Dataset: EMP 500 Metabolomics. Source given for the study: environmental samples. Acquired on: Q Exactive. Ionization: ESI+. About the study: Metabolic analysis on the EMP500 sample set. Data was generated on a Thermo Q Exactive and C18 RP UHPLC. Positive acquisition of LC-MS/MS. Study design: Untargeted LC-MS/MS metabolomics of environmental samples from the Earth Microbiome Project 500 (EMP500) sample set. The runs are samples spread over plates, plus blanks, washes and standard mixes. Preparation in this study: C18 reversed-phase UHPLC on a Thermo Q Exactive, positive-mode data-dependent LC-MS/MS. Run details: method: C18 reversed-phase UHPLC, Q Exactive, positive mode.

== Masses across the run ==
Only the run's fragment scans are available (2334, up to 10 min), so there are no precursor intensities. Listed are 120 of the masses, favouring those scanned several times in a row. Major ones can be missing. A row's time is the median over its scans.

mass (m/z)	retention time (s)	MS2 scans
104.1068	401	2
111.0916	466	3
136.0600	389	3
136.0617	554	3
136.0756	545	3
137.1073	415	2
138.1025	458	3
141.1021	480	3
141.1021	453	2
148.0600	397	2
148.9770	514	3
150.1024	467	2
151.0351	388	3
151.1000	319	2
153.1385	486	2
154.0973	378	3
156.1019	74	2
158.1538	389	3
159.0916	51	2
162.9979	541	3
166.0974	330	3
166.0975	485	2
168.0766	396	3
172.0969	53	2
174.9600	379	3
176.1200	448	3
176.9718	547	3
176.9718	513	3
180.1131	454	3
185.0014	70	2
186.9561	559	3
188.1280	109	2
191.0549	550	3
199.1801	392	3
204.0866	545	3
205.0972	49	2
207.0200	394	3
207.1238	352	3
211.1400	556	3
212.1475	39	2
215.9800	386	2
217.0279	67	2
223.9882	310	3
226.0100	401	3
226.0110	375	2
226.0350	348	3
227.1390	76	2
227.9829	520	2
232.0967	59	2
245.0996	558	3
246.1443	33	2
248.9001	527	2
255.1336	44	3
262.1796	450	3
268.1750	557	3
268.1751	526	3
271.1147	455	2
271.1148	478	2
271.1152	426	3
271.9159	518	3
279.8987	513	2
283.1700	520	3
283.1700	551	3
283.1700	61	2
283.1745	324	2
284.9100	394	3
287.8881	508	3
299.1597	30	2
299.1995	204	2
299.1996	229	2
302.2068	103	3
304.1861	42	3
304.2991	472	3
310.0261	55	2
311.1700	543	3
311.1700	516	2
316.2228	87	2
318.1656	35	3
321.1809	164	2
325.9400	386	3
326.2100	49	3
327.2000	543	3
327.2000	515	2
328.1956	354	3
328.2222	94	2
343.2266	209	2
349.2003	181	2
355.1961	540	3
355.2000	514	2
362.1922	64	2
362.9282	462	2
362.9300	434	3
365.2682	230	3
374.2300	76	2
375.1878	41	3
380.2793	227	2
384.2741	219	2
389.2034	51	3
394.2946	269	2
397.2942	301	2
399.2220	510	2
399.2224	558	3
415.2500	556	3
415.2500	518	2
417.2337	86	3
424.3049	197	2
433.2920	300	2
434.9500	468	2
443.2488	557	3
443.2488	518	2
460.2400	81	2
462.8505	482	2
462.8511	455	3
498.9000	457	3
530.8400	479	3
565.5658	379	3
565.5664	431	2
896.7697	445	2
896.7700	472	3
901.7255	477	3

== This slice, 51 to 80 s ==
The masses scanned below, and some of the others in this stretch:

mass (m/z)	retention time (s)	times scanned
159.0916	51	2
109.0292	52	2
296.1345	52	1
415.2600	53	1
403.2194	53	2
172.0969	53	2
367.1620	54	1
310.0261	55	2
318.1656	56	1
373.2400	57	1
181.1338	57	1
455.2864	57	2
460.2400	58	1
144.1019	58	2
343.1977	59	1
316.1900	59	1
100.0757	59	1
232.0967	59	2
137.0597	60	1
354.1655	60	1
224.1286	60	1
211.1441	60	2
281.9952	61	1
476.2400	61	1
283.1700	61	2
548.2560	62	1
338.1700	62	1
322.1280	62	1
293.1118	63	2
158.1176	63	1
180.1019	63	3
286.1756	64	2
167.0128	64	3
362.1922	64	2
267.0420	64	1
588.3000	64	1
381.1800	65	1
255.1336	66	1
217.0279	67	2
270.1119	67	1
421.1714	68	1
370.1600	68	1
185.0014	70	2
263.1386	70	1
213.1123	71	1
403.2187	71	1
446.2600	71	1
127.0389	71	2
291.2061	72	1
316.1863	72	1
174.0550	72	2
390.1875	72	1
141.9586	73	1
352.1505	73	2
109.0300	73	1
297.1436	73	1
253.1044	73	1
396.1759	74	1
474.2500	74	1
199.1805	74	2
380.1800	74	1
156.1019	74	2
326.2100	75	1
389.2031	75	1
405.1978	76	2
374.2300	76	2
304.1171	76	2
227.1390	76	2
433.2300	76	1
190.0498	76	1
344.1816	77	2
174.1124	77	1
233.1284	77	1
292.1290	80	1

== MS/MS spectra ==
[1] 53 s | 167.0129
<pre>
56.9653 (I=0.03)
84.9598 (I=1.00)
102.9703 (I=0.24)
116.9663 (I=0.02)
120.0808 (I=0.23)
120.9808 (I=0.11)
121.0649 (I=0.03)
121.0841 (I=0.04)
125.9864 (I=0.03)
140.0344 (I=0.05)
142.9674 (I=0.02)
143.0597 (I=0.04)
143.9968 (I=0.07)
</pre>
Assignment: Reads as calcium adduct ion (CaC5H7N2O2+). Confidence 0.86.

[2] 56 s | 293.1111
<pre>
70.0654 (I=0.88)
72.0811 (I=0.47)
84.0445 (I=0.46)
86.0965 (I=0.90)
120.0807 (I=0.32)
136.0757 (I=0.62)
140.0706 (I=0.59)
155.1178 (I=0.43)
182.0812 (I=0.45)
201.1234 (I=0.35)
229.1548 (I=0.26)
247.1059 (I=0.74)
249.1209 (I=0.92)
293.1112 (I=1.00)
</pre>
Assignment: Tentative composition C12H18N2NaO5+. Confidence 0.59.
Fragment ions:
  293.1112 = C12H18N2NaO5+ (precursor)
  249.1209 = C11H18N2NaO3+ loss of CO2
  247.1059 = C11H16N2NaO3+ loss of CH2O2
  201.1234 = C9H17N2O3+ loss of C3HNaO2
  182.0812 = C9H12NO3+ loss of C3H6NNaO2
  155.1178 = C8H15N2O+ loss of C4H3NaO4
  140.0706 = C7H10NO2+ loss of C5H8NNaO3
  136.0757 = C8H10NO+ loss of C4H8NNaO4
  120.0807 = C8H10N+ loss of C4H8NNaO5
  86.0965 = C5H12N+
  84.0445 = C4H6NO+
  72.0811 = C4H10N+
  70.0654 = C4H8N+

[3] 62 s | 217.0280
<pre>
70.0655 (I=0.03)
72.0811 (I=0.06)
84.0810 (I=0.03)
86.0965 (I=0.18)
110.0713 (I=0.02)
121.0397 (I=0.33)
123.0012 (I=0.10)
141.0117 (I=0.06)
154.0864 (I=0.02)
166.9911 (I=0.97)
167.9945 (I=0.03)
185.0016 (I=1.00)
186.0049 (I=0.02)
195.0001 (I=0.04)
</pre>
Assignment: Tentative composition C7H9N2O4S+. Confidence 0.60.
Fragment ions:
  185.0016 = C6H5N2O3S+ loss of CH4O
  141.0117 = C5H5N2OS+ loss of C2H4O3
  123.0012 = C5H3N2S+ loss of C2H6O4
  121.0397 = C6H5N2O+ loss of CH4O3S

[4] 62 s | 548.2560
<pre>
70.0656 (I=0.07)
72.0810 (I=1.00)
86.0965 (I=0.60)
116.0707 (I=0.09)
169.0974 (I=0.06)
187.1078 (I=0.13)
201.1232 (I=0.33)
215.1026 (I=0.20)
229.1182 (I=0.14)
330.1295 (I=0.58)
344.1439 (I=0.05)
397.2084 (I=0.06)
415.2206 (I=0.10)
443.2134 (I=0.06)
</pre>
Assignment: Tentative composition C22H38N5O11+. Confidence 0.65.
Ranked candidates for C22H37N5O11 [M+H]+:
  CC(C)CC(NC(=O)C(CC(=O)O)NC(=O)C(CC(=O)O)NC(=O)C(N)C(C)C)C(=O)NC(CO)C(=O)O (in silico) 0.10
  CC(C)CC(NC(=O)C(N)CC(=O)O)C(=O)NC(C(=O)NC(CC(=O)O)C(=O)NC(CO)C(=O)O)C(C)C 0.07
  CC(C)C(N)C(=O)NC(CC(=O)O)C(=O)NC(C(=O)NC(CC(=O)O)C(=O)NC(C(=O)O)C(C)C)C(C)O 0.03
  none of these 0.80
Fragment ions:
  443.2134 = C19H31N4O8+ loss of C3H7NO3
  344.1439 = C14H22N3O7+
  330.1295 = C13H20N3O7+
  229.1182 = C10H17N2O4+
  215.1026 = C9H15N2O4+
  201.1232 = C9H17N2O3+
  187.1078 = C8H15N2O3+
  169.0974 = C8H13N2O2+
  116.0707 = C5H10NO2+
  86.0965 = C5H12N+
  72.0810 = C4H10N+
  70.0656 = C4H8N+

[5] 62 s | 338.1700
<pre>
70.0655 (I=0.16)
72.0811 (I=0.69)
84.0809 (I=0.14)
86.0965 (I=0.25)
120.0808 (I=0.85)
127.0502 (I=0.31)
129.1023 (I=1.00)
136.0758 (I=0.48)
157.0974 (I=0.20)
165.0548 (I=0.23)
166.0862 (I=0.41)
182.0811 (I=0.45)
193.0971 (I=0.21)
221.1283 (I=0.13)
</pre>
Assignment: [M+H]+ of C16H23N3O5; a weak lead is Val-Gly-Tyr, CC(C)C(N)C(=O)NCC(=O)NC(Cc1ccc(O)cc1)C(=O)O or something close to it. Confidence 0.52.
Ranked candidates for C16H23N3O5 [M+H]+:
  Val-Gly-Tyr, CC(C)C(N)C(=O)NCC(=O)NC(Cc1ccc(O)cc1)C(=O)O 0.34
  Gly-Val-Tyr, CC(C)C(NC(=O)CN)C(=O)NC(Cc1ccc(O)cc1)C(=O)O 0.08
  none of these 0.58
Fragment ions:
  221.1283 = C12H17N2O2+ loss of C4H7NO3
  193.0971 = C10H13N2O2+ loss of C6H11NO3
  182.0811 = C9H12NO3+ loss of C7H12N2O2
  166.0862 = C9H12NO2+ loss of C7H12N2O3
  165.0548 = C9H9O3+ loss of C7H15N3O2
  157.0974 = C7H13N2O2+ loss of C9H11NO3
  136.0758 = C8H10NO+
  129.1023 = C6H13N2O+
  127.0502 = C5H7N2O2+
  120.0808 = C8H10N+
  86.0965 = C5H12N+
  84.0809 = C5H10N+
  72.0811 = C4H10N+
  70.0655 = C4H8N+

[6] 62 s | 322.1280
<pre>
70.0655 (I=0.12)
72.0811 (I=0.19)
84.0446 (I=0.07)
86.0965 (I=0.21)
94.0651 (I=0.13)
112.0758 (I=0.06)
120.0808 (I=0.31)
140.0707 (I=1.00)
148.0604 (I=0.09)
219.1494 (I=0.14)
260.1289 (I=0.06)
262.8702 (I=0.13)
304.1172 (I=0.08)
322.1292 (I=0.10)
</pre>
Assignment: Ion formula C16H20NO6+; adduct and structure open. Confidence 0.90.
Fragment ions:
  322.1292 = C16H20NO6+ (precursor)
  304.1172 = C16H18NO5+ loss of H2O
  260.1289 = C15H18NO3+ loss of CH2O3
  148.0604 = C5H10NO4+ loss of C11H10O2
  140.0707 = C7H10NO2+ loss of C9H10O4
  120.0808 = C8H10N+
  112.0758 = C6H10NO+
  94.0651 = C6H8N+
  86.0965 = C5H12N+
  84.0446 = C4H6NO+
  72.0811 = C4H10N+
  70.0655 = C4H8N+

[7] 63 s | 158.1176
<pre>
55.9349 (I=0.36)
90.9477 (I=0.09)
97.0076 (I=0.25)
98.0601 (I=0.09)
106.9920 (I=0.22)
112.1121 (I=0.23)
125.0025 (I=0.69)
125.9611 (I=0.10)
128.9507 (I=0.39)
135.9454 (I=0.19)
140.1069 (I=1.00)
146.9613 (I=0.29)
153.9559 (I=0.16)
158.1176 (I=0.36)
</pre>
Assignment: Ion formula C8H16NO2+; adduct and structure open. Much of the strong signal is not assigned to this ion.

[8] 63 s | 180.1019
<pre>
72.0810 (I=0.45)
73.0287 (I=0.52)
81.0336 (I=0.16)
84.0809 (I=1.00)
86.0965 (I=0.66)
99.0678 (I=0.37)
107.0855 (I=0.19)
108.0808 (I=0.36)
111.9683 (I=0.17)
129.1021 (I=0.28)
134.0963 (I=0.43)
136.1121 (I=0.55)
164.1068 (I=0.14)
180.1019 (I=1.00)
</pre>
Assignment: Likely formula C10H13NO2 ([M+H]+, ion C10H14NO2+). Confidence 0.76.
Fragment ions:
  180.1019 = C10H14NO2+ (precursor)
  136.1121 = C9H14N+ loss of CO2
  134.0963 = C9H12N+ loss of CH2O2
  108.0808 = C7H10N+ loss of C3H4O2
  107.0855 = C8H11+ loss of C2H3NO2
  84.0809 = C5H10N+ loss of C5H4O2
  81.0336 = C5H5O+ loss of C5H9NO
  73.0287 = C3H5O2+ loss of C7H9N
  72.0810 = C4H10N+ loss of C6H4O2

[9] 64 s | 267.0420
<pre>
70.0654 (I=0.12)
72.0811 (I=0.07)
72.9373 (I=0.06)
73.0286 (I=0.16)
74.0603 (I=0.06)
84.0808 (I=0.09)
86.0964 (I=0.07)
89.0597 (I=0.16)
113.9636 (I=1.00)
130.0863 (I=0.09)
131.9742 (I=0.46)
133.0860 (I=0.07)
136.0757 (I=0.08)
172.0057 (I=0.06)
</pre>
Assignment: Reads as iron adduct ion (FeC10H15N2O3+). Confidence 0.75.

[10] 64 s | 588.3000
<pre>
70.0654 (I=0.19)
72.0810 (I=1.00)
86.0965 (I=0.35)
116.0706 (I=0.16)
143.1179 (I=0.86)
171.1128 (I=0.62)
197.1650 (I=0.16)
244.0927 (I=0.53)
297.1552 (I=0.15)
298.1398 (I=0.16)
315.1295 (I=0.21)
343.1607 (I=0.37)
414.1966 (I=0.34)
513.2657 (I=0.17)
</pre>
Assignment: Fragments with one fitting formula: 143.1179 C7H15N2O+, 116.0706 C5H10NO2+, 86.0965 C5H12N+, 72.0810 C4H10N+, 70.0654 C4H8N+. Often a marker: 86.0965 (leucine or isoleucine immonium), 70.0654 (proline immonium); isomers are possible.

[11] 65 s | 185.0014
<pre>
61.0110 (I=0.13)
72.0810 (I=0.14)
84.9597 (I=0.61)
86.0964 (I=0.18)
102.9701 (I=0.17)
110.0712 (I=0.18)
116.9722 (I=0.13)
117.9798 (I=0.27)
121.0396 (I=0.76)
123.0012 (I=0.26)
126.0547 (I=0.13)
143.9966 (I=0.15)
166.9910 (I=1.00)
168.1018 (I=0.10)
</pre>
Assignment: Likely formula C6H4N2O3S ([M+H]+, ion C6H5N2O3S+).

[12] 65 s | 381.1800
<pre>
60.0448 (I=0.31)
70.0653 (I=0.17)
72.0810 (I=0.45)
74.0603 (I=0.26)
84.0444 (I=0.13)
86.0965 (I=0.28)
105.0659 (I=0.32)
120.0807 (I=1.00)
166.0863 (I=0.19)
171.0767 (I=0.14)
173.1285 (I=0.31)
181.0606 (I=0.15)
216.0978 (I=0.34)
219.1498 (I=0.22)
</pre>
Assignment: Likely formula C22H24N2O4 ([M+H]+, ion C22H25N2O4+). This scan alone may not settle the call. Confidence 0.72.
Ranked candidates for C22H24N2O4 [M+H]+:
  Cc1cccc(NC(=O)c2ccccc2NC(=O)C2CCCCC2C(=O)O)c1 0.18
  Cc1ccc(NC(=O)c2ccc(NC(=O)C3CCCCC3C(=O)O)cc2)cc1 0.09
  Cc1ccc(NC(=O)c2ccccc2NC(=O)C2CCCCC2C(=O)O)cc1 0.07
  none of these 0.66
Fragment ions:
  219.1498 = C13H19N2O+ loss of C9H6O3
  181.0606 = C8H9N2O3+
  173.1285 = C8H17N2O2+
  171.0767 = C7H11N2O3+
  166.0863 = C9H12NO2+
  120.0807 = C8H10N+
  105.0659 = C3H9N2O2+
  86.0965 = C5H12N+
  84.0444 = C4H6NO+
  74.0603 = C3H8NO+
  72.0810 = C4H10N+
  70.0653 = C4H8N+
  60.0448 = C2H6NO+

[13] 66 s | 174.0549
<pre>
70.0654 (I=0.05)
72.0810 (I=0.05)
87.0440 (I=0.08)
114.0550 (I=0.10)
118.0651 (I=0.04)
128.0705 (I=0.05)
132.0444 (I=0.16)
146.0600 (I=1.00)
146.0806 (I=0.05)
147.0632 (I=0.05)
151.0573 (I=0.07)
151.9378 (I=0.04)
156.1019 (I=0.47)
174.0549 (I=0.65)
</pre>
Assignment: Ion formula C10H8NO2+; adduct and structure open. Confidence 0.91.
Ranked candidates for C10H9NO3 [M+H-H2O]+:
  (2-oxo-2,3-dihydro-1H-indol-3-yl)acetic acid, O=C(O)CC1C(O)=Nc2ccccc21 0.10
  none of these 0.90
Fragment ions:
  174.0549 = C10H8NO2+ (precursor)
  146.0600 = C9H8NO+ loss of CO
  132.0444 = C8H6NO+ loss of C2H2O
  118.0651 = C8H8N+ loss of C2O2

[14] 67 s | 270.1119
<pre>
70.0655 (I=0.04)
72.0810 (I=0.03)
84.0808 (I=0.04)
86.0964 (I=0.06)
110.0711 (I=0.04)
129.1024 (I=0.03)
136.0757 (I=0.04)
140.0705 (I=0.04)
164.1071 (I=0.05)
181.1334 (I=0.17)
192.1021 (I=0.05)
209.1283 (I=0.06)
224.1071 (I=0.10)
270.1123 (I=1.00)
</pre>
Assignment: Mass differences fit CH2O2 to 224.1071. Fragments with one fitting formula: 164.1071 C10H14NO+, 136.0757 C8H10NO+, 129.1024 C6H13N2O+, 110.0711 C5H8N3+, 86.0964 C5H12N+, 84.0808 C5H10N+, 72.0810 C4H10N+, 70.0655 C4H8N+. Often a marker: 136.0757 (tyrosine immonium), 110.0711 (histidine immonium), 86.0964 (leucine or isoleucine immonium); isomers are possible.

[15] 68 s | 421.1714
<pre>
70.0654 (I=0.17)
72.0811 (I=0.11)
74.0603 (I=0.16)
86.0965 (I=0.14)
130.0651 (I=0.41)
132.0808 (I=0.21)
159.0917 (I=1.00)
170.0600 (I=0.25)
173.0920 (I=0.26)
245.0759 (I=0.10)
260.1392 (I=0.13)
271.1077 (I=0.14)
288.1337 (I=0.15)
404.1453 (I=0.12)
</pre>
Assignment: [M+H]+ of C19H24N4O7; a weak lead is CC(O)C(NC(=O)C(N)Cc1c[nH]c2ccccc12)C(=O)NC(CC(=O)O)C(=O)O or something close to it. Confidence 0.69. Likely class: Polypeptides.
Fragment ions:
  404.1453 = C19H22N3O7+ loss of NH3
  288.1337 = C15H18N3O3+ loss of C4H7NO4
  271.1077 = C15H15N2O3+ loss of C4H10N2O4
  260.1392 = C14H18N3O2+ loss of C5H7NO5
  245.0759 = C9H13N2O6+ loss of C10H12N2O
  173.0920 = C7H13N2O3+
  170.0600 = C11H8NO+
  159.0917 = C10H11N2+
  132.0808 = C9H10N+
  130.0651 = C9H8N+
  86.0965 = C5H12N+
  74.0603 = C3H8NO+
  72.0811 = C4H10N+
  70.0654 = C4H8N+

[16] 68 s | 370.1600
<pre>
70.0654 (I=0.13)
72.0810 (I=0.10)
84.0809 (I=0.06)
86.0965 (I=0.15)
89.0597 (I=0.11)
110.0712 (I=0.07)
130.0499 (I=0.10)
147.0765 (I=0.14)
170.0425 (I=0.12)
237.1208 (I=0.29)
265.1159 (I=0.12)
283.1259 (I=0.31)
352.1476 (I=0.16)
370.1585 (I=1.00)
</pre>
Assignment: Tentative composition C14H25N3NaO7+. Confidence 0.72.
Fragment ions:
  370.1585 = C14H25N3NaO7+ (precursor)
  352.1476 = C14H23N3NaO6+ loss of H2O
  283.1259 = C11H20N2NaO5+ loss of C3H5NO2
  265.1159 = C11H18N2NaO4+ loss of C3H7NO3
  237.1208 = C10H18N2NaO3+ loss of C4H7NO4
  170.0425 = C5H9NNaO4+
  147.0765 = C5H11N2O3+
  130.0499 = C5H8NO3+
  110.0712 = C5H8N3+
  89.0597 = C4H9O2+
  86.0965 = C5H12N+
  84.0809 = C5H10N+
  72.0810 = C4H10N+
  70.0654 = C4H8N+

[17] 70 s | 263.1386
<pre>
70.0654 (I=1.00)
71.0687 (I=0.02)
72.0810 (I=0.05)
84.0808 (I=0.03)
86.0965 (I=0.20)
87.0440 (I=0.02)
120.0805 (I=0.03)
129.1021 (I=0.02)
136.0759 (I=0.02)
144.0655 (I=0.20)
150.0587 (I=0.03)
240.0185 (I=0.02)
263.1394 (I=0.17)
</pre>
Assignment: Tentative composition C14H19N2O3+. Confidence 0.78.
Fragment ions:
  263.1394 = C14H19N2O3+ (precursor)
  144.0655 = C6H10NO3+ loss of C8H9N
  86.0965 = C5H12N+ loss of C9H7NO3
  72.0810 = C4H10N+ loss of C10H9NO3
  70.0654 = C4H8N+ loss of C10H11NO3

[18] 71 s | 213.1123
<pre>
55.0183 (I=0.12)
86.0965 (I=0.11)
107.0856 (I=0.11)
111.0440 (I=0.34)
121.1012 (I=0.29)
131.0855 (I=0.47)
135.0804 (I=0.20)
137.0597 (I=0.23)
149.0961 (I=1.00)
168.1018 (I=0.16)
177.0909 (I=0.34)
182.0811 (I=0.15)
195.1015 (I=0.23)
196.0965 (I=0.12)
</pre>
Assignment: Formula C11H16O4 ([M+H]+), rings plus double bonds: 4. No structure assigned.
Fragment ions:
  195.1015 = C11H15O3+ loss of H2O
  177.0909 = C11H13O2+ loss of 2 H2O
  149.0961 = C10H13O+ loss of CH2O2 + H2O
  137.0597 = C8H9O2+ loss of C3H8O2
  135.0804 = C9H11O+ loss of C2H6O3
  131.0855 = C10H11+
  121.1012 = C9H13+ loss of C2H4O4
  111.0440 = C6H7O2+ loss of C5H10O2
  107.0856 = C8H11+ loss of C3H6O4
  55.0183 = C3H3O+ loss of C8H14O3

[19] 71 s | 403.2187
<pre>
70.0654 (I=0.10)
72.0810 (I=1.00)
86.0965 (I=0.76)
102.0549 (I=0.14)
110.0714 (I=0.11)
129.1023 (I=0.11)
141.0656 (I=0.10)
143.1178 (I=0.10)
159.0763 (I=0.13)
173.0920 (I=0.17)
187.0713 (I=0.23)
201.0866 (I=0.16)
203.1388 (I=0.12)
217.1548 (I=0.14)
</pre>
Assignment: Likely formula C17H30N4O7 ([M+H]+, ion C17H31N4O7+). Confidence 0.95.
Fragment ions:
  217.1548 = C10H21N2O3+ loss of C7H10N2O4
  203.1388 = C9H19N2O3+
  201.0866 = C8H13N2O4+
  187.0713 = C7H11N2O4+
  173.0920 = C7H13N2O3+
  159.0763 = C6H11N2O3+
  143.1178 = C7H15N2O+
  141.0656 = C6H9N2O2+
  129.1023 = C6H13N2O+
  110.0714 = C5H8N3+
  102.0549 = C4H8NO2+
  86.0965 = C5H12N+
  72.0810 = C4H10N+
  70.0654 = C4H8N+

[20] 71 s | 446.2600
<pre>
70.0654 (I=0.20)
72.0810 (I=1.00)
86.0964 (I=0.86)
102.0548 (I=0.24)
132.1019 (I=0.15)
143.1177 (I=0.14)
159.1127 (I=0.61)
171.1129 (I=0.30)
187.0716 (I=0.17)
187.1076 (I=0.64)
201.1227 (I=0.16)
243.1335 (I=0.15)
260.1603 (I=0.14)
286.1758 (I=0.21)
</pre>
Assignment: Likely formula C19H35N5O7 ([M+H]+, ion C19H36N5O7+). Confidence 0.84.
Fragment ions:
  286.1758 = C13H24N3O4+ loss of C6H12N2O3
  260.1603 = C11H22N3O4+ loss of C8H14N2O3
  243.1335 = C11H19N2O4+
  201.1227 = C9H17N2O3+
  187.1076 = C8H15N2O3+
  187.0716 = C7H11N2O4+
  171.1129 = C8H15N2O2+
  159.1127 = C7H15N2O2+
  143.1177 = C7H15N2O+
  132.1019 = C6H14NO2+
  102.0548 = C4H8NO2+
  86.0964 = C5H12N+
  72.0810 = C4H10N+
  70.0654 = C4H8N+

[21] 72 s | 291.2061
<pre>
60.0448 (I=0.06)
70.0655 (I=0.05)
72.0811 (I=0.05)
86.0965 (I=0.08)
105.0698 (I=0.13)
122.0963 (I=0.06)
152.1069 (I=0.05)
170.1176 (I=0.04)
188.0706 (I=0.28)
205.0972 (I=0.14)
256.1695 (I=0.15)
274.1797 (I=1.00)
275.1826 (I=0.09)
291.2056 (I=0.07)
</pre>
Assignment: Tentative composition C17H27N2O2+. Confidence 0.63.
Fragment ions:
  291.2056 = C17H27N2O2+ (precursor)
  274.1797 = C17H24NO2+ loss of NH3
  256.1695 = C17H22NO+ loss of H2O + NH3
  205.0972 = C11H13N2O2+ loss of C6H14
  152.1069 = C9H14NO+ loss of C8H13NO
  122.0963 = C8H12N+ loss of C9H15NO2
  105.0698 = C8H9+ loss of C9H18N2O2
  86.0965 = C5H12N+
  72.0811 = C4H10N+
  70.0655 = C4H8N+
  60.0448 = C2H6NO+

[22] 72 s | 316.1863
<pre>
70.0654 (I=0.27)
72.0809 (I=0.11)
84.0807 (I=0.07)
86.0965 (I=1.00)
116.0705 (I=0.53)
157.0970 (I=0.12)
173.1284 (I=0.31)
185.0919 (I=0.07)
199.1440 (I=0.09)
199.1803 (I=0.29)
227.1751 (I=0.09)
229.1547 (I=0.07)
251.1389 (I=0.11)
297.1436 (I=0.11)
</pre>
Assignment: Likely formula C14H25N3O5 ([M+H]+, ion C14H26N3O5+). Confidence 0.97. Likely class: Carboxylic acids and derivatives.
Ranked candidates for C14H25N3O5 [M+H]+:
  Ser-Ile-Pro, CCC(C)C(NC(=O)C(N)CO)C(=O)N1CCCC1C(=O)O 0.17
  Ser-Leu-Pro, CC(C)CC(NC(=O)C(N)CO)C(=O)N1CCCC1C(=O)O 0.05
  Ile-Ser-Pro, CCC(C)C(N)C(=O)NC(CO)C(=O)N1CCCC1C(=O)O 0.05
  none of these 0.73
Fragment ions:
  251.1389 = C13H19N2O3+
  229.1547 = C11H21N2O3+ loss of C3H5NO2
  227.1751 = C12H23N2O2+ loss of C2H3NO3
  199.1803 = C11H23N2O+ loss of C3H3NO4
  199.1440 = C10H19N2O2+ loss of C4H7NO3
  185.0919 = C8H13N2O3+ loss of C6H13NO2
  173.1284 = C8H17N2O2+ loss of C6H9NO3
  157.0970 = C7H13N2O2+ loss of C7H13NO3
  116.0705 = C5H10NO2+
  86.0965 = C5H12N+
  84.0807 = C5H10N+
  72.0809 = C4H10N+
  70.0654 = C4H8N+

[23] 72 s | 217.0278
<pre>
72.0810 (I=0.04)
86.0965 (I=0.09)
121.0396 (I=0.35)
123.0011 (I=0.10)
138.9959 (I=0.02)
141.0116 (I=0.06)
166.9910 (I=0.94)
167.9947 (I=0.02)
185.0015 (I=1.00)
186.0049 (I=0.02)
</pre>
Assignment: Tentative composition C7H9N2O4S+. Confidence 0.60.
Fragment ions:
  185.0015 = C6H5N2O3S+ loss of CH4O
  141.0116 = C5H5N2OS+ loss of C2H4O3
  123.0011 = C5H3N2S+ loss of C2H6O4
  121.0396 = C6H5N2O+ loss of CH4O3S

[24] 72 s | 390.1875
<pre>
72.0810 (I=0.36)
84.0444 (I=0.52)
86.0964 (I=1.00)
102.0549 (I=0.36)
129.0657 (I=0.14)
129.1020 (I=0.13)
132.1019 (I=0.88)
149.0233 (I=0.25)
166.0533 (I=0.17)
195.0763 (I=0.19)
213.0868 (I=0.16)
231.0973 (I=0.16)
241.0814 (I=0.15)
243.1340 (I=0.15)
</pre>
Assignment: [M+H]+ of C16H27N3O8; a weak lead is Glu-Glu-Ile, CCC(C)C(NC(=O)C(CCC(=O)O)NC(=O)C(N)CCC(=O)O)C(=O)O or something close to it. Confidence 0.51.
Ranked candidates for C16H27N3O8 [M+H]+:
  Glu-Glu-Ile, CCC(C)C(NC(=O)C(CCC(=O)O)NC(=O)C(N)CCC(=O)O)C(=O)O 0.11
  Glu-Glu-Leu, CC(C)CC(NC(=O)C(CCC(=O)O)NC(=O)C(N)CCC(=O)O)C(=O)O 0.08
  none of these 0.81
Fragment ions:
  243.1340 = C11H19N2O4+ loss of C5H9NO4
  241.0814 = C10H13N2O5+ loss of C6H15NO3
  231.0973 = C9H15N2O5+ loss of C7H13NO3
  213.0868 = C9H13N2O4+ loss of C7H15NO4
  195.0763 = C9H11N2O3+ loss of C7H17NO5
  166.0533 = C11H6N2+•
  149.0233 = C8H5O3+
  132.1019 = C6H14NO2+
  129.1020 = C6H13N2O+
  129.0657 = C5H9N2O2+
  102.0549 = C4H8NO2+
  86.0964 = C5H12N+
  84.0444 = C4H6NO+
  72.0810 = C4H10N+

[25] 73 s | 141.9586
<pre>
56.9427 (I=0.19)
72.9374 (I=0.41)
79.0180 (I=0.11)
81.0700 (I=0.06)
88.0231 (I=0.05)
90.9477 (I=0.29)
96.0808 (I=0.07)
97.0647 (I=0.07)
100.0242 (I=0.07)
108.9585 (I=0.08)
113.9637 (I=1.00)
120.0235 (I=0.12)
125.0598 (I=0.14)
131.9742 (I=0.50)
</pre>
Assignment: Likely inorganic or metal-containing ion. Confidence 0.80.

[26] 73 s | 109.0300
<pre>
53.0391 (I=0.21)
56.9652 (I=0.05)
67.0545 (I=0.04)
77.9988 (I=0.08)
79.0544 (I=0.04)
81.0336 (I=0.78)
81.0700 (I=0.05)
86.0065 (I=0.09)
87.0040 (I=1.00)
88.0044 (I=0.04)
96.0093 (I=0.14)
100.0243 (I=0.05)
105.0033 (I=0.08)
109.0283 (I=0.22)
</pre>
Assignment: Likely formula C6H4O2 ([M+H]+, ion C6H5O2+).

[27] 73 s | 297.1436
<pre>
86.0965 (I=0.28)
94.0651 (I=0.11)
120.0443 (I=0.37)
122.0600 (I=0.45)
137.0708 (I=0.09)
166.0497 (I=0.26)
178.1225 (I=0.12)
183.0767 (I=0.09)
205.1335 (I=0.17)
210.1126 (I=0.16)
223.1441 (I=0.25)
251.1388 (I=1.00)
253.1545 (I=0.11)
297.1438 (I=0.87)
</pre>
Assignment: Likely formula C14H20N2O5 ([M+H]+, ion C14H21N2O5+). Confidence 0.95.
Fragment ions:
  297.1438 = C14H21N2O5+ (precursor)
  253.1545 = C13H21N2O3+ loss of CO2
  251.1388 = C13H19N2O3+ loss of CH2O2
  223.1441 = C12H19N2O2+ loss of C2H2O3
  210.1126 = C11H16NO3+ loss of C3H5NO2
  205.1335 = C12H17N2O+ loss of C2H4O4
  183.0767 = C8H11N2O3+ loss of C6H10O2
  178.1225 = C11H16NO+ loss of C3H5NO4
  166.0497 = C8H8NO3+ loss of C6H13NO2
  137.0708 = C7H9N2O+ loss of C7H12O4
  122.0600 = C7H8NO+ loss of C7H13NO4
  120.0443 = C7H6NO+ loss of C7H15NO4
  94.0651 = C6H8N+
  86.0965 = C5H12N+

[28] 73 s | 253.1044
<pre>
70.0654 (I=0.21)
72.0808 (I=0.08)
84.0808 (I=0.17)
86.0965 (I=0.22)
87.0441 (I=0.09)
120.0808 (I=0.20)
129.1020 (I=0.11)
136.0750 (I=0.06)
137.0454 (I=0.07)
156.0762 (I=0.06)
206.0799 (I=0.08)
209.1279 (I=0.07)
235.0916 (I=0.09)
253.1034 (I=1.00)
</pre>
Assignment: Ranked ion formulas (unconfirmed): C9H13N6O3+, score 0.88. Top candidate: [M+H]+ of C9H12N6O3. If C9H13N6O3+: fragments: 156.0762 C6H10N3O2+, 137.0454 C5H5N4O+, 129.1020 C6H13N2O+, 87.0441 C4H7O2+, 84.0808 C5H10N+, 72.0808 C4H10N+, 70.0654 C4H8N+.

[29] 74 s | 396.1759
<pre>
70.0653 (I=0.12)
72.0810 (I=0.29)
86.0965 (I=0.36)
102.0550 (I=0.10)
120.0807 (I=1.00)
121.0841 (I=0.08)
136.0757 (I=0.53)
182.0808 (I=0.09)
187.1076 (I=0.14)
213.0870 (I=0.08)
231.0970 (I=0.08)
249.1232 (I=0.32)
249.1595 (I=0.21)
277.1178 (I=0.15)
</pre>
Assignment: [M+H]+ of C18H25N3O7; a weak lead is Phe-Glu-Thr, CC(O)C(NC(=O)C(CCC(=O)O)NC(=O)C(N)Cc1ccccc1)C(=O)O or something close to it. Confidence 0.52.
Ranked candidates for C18H25N3O7 [M+H]+:
  Phe-Glu-Thr, CC(O)C(NC(=O)C(CCC(=O)O)NC(=O)C(N)Cc1ccccc1)C(=O)O 0.40
  Glu-Phe-Thr, CC(O)C(NC(=O)C(Cc1ccccc1)NC(=O)C(N)CCC(=O)O)C(=O)O 0.20
  none of these 0.40
Fragment ions:
  277.1178 = C14H17N2O4+ loss of C4H9NO3
  249.1595 = C14H21N2O2+ loss of C4H5NO5
  249.1232 = C13H17N2O3+ loss of C5H9NO4
  231.0970 = C9H15N2O5+ loss of C9H11NO2
  213.0870 = C9H13N2O4+ loss of C9H13NO3
  187.1076 = C8H15N2O3+
  182.0808 = C9H12NO3+
  136.0757 = C8H10NO+
  120.0807 = C8H10N+
  102.0550 = C4H8NO2+
  86.0965 = C5H12N+
  72.0810 = C4H10N+
  70.0653 = C4H8N+

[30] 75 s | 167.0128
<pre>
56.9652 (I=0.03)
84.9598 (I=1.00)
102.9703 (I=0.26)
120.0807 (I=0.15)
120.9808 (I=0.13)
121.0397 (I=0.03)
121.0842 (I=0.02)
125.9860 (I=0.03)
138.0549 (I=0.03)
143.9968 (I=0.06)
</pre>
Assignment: Reads as calcium adduct ion (CaC5H7N2O2+). Confidence 0.86.

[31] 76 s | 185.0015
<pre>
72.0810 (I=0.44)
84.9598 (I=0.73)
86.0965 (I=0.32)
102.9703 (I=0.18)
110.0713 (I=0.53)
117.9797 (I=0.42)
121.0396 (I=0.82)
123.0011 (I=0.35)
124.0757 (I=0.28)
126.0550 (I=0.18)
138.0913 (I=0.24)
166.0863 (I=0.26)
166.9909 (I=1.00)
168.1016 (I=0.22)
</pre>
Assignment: Likely formula C6H4N2O3S ([M+H]+, ion C6H5N2O3S+). Much of the strong signal is not assigned to this ion.

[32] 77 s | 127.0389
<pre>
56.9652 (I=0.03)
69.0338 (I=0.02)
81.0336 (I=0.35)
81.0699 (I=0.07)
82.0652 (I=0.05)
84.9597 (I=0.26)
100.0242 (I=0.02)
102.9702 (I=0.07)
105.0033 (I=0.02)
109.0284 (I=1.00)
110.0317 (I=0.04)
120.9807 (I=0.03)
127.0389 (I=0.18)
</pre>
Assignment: Ion formula C6H7O3+; adduct and structure open. Confidence 1.00.
Fragment ions:
  127.0389 = C6H7O3+ (precursor)
  109.0284 = C6H5O2+ loss of H2O
  81.0336 = C5H5O+ loss of CH2O2

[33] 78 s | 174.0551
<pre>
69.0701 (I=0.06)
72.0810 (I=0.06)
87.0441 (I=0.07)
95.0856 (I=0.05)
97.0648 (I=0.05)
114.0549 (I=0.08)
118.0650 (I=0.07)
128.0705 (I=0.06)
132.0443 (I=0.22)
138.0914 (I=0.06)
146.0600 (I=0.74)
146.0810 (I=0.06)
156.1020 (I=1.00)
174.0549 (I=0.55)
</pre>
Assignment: Ion formula C10H8NO2+; adduct and structure open.

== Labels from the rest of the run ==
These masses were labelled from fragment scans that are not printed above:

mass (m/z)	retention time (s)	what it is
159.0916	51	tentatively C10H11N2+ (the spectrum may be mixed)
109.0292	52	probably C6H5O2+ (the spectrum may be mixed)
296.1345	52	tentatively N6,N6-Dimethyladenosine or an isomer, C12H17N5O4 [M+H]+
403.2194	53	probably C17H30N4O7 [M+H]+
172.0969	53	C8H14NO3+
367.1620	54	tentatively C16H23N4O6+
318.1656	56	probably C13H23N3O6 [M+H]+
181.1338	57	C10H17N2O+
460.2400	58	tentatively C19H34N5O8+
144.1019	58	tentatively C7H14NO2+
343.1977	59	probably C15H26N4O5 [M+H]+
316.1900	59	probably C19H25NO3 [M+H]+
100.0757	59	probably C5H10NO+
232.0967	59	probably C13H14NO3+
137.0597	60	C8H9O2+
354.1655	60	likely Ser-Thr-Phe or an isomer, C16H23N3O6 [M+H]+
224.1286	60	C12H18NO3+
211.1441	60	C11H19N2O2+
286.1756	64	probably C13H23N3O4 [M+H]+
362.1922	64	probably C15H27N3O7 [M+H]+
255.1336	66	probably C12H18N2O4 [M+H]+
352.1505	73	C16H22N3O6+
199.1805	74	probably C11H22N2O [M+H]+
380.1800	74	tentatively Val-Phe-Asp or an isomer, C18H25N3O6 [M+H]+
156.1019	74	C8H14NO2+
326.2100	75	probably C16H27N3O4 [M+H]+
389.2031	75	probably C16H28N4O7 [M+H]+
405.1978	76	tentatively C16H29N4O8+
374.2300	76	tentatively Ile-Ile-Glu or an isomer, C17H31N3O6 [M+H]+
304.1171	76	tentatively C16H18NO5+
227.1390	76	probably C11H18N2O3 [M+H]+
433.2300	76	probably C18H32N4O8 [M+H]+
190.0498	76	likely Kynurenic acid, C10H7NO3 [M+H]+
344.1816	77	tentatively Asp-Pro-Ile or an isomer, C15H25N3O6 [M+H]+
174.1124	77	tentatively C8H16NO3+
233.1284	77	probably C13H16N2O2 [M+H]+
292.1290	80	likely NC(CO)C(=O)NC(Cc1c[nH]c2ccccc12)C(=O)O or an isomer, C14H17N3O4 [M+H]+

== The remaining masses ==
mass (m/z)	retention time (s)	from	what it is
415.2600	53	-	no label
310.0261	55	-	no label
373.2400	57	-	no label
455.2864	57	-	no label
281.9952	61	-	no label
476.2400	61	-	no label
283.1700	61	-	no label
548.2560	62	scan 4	tentatively C22H38N5O11+
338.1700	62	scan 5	tentatively Val-Gly-Tyr or an isomer, C16H23N3O5 [M+H]+
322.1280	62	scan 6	C16H20NO6+
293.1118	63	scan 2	tentatively C12H18N2NaO5+
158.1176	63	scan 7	probably C8H16NO2+ (the spectrum may be mixed)
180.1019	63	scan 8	probably C10H13NO2 [M+H]+
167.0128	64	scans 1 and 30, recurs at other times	probably a calcium adduct ion (perhaps background, or a peak's tail)
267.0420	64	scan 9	probably an iron adduct ion
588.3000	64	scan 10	no label
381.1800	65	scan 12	probably C22H24N2O4 [M+H]+
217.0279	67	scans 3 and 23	tentatively C7H9N2O4S+
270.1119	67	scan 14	no label
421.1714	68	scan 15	tentatively CC(O)C(NC(=O)C(N)Cc1c[nH]c2ccccc12)C(=O)NC(CC(=O)O)C(=O)O or an isomer, C19H24N4O7 [M+H]+
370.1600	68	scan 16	tentatively C14H25N3NaO7+
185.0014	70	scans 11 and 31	probably C6H4N2O3S [M+H]+
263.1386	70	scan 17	tentatively C14H19N2O3+
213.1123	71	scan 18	probably C11H16O4 [M+H]+
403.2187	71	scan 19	probably C17H30N4O7 [M+H]+
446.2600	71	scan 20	probably C19H35N5O7 [M+H]+
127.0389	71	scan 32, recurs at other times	C6H7O3+ (perhaps background, or a peak's tail)
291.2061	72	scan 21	tentatively C17H27N2O2+
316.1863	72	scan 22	probably C14H25N3O5 [M+H]+
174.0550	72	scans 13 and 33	C10H8NO2+
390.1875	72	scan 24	tentatively Glu-Glu-Ile or an isomer, C16H27N3O8 [M+H]+
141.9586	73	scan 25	probably an inorganic or metal-containing ion
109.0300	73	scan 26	probably C6H4O2 [M+H]+
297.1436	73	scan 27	probably C14H20N2O5 [M+H]+
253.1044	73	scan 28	no label
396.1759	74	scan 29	tentatively Phe-Glu-Thr or an isomer, C18H25N3O7 [M+H]+
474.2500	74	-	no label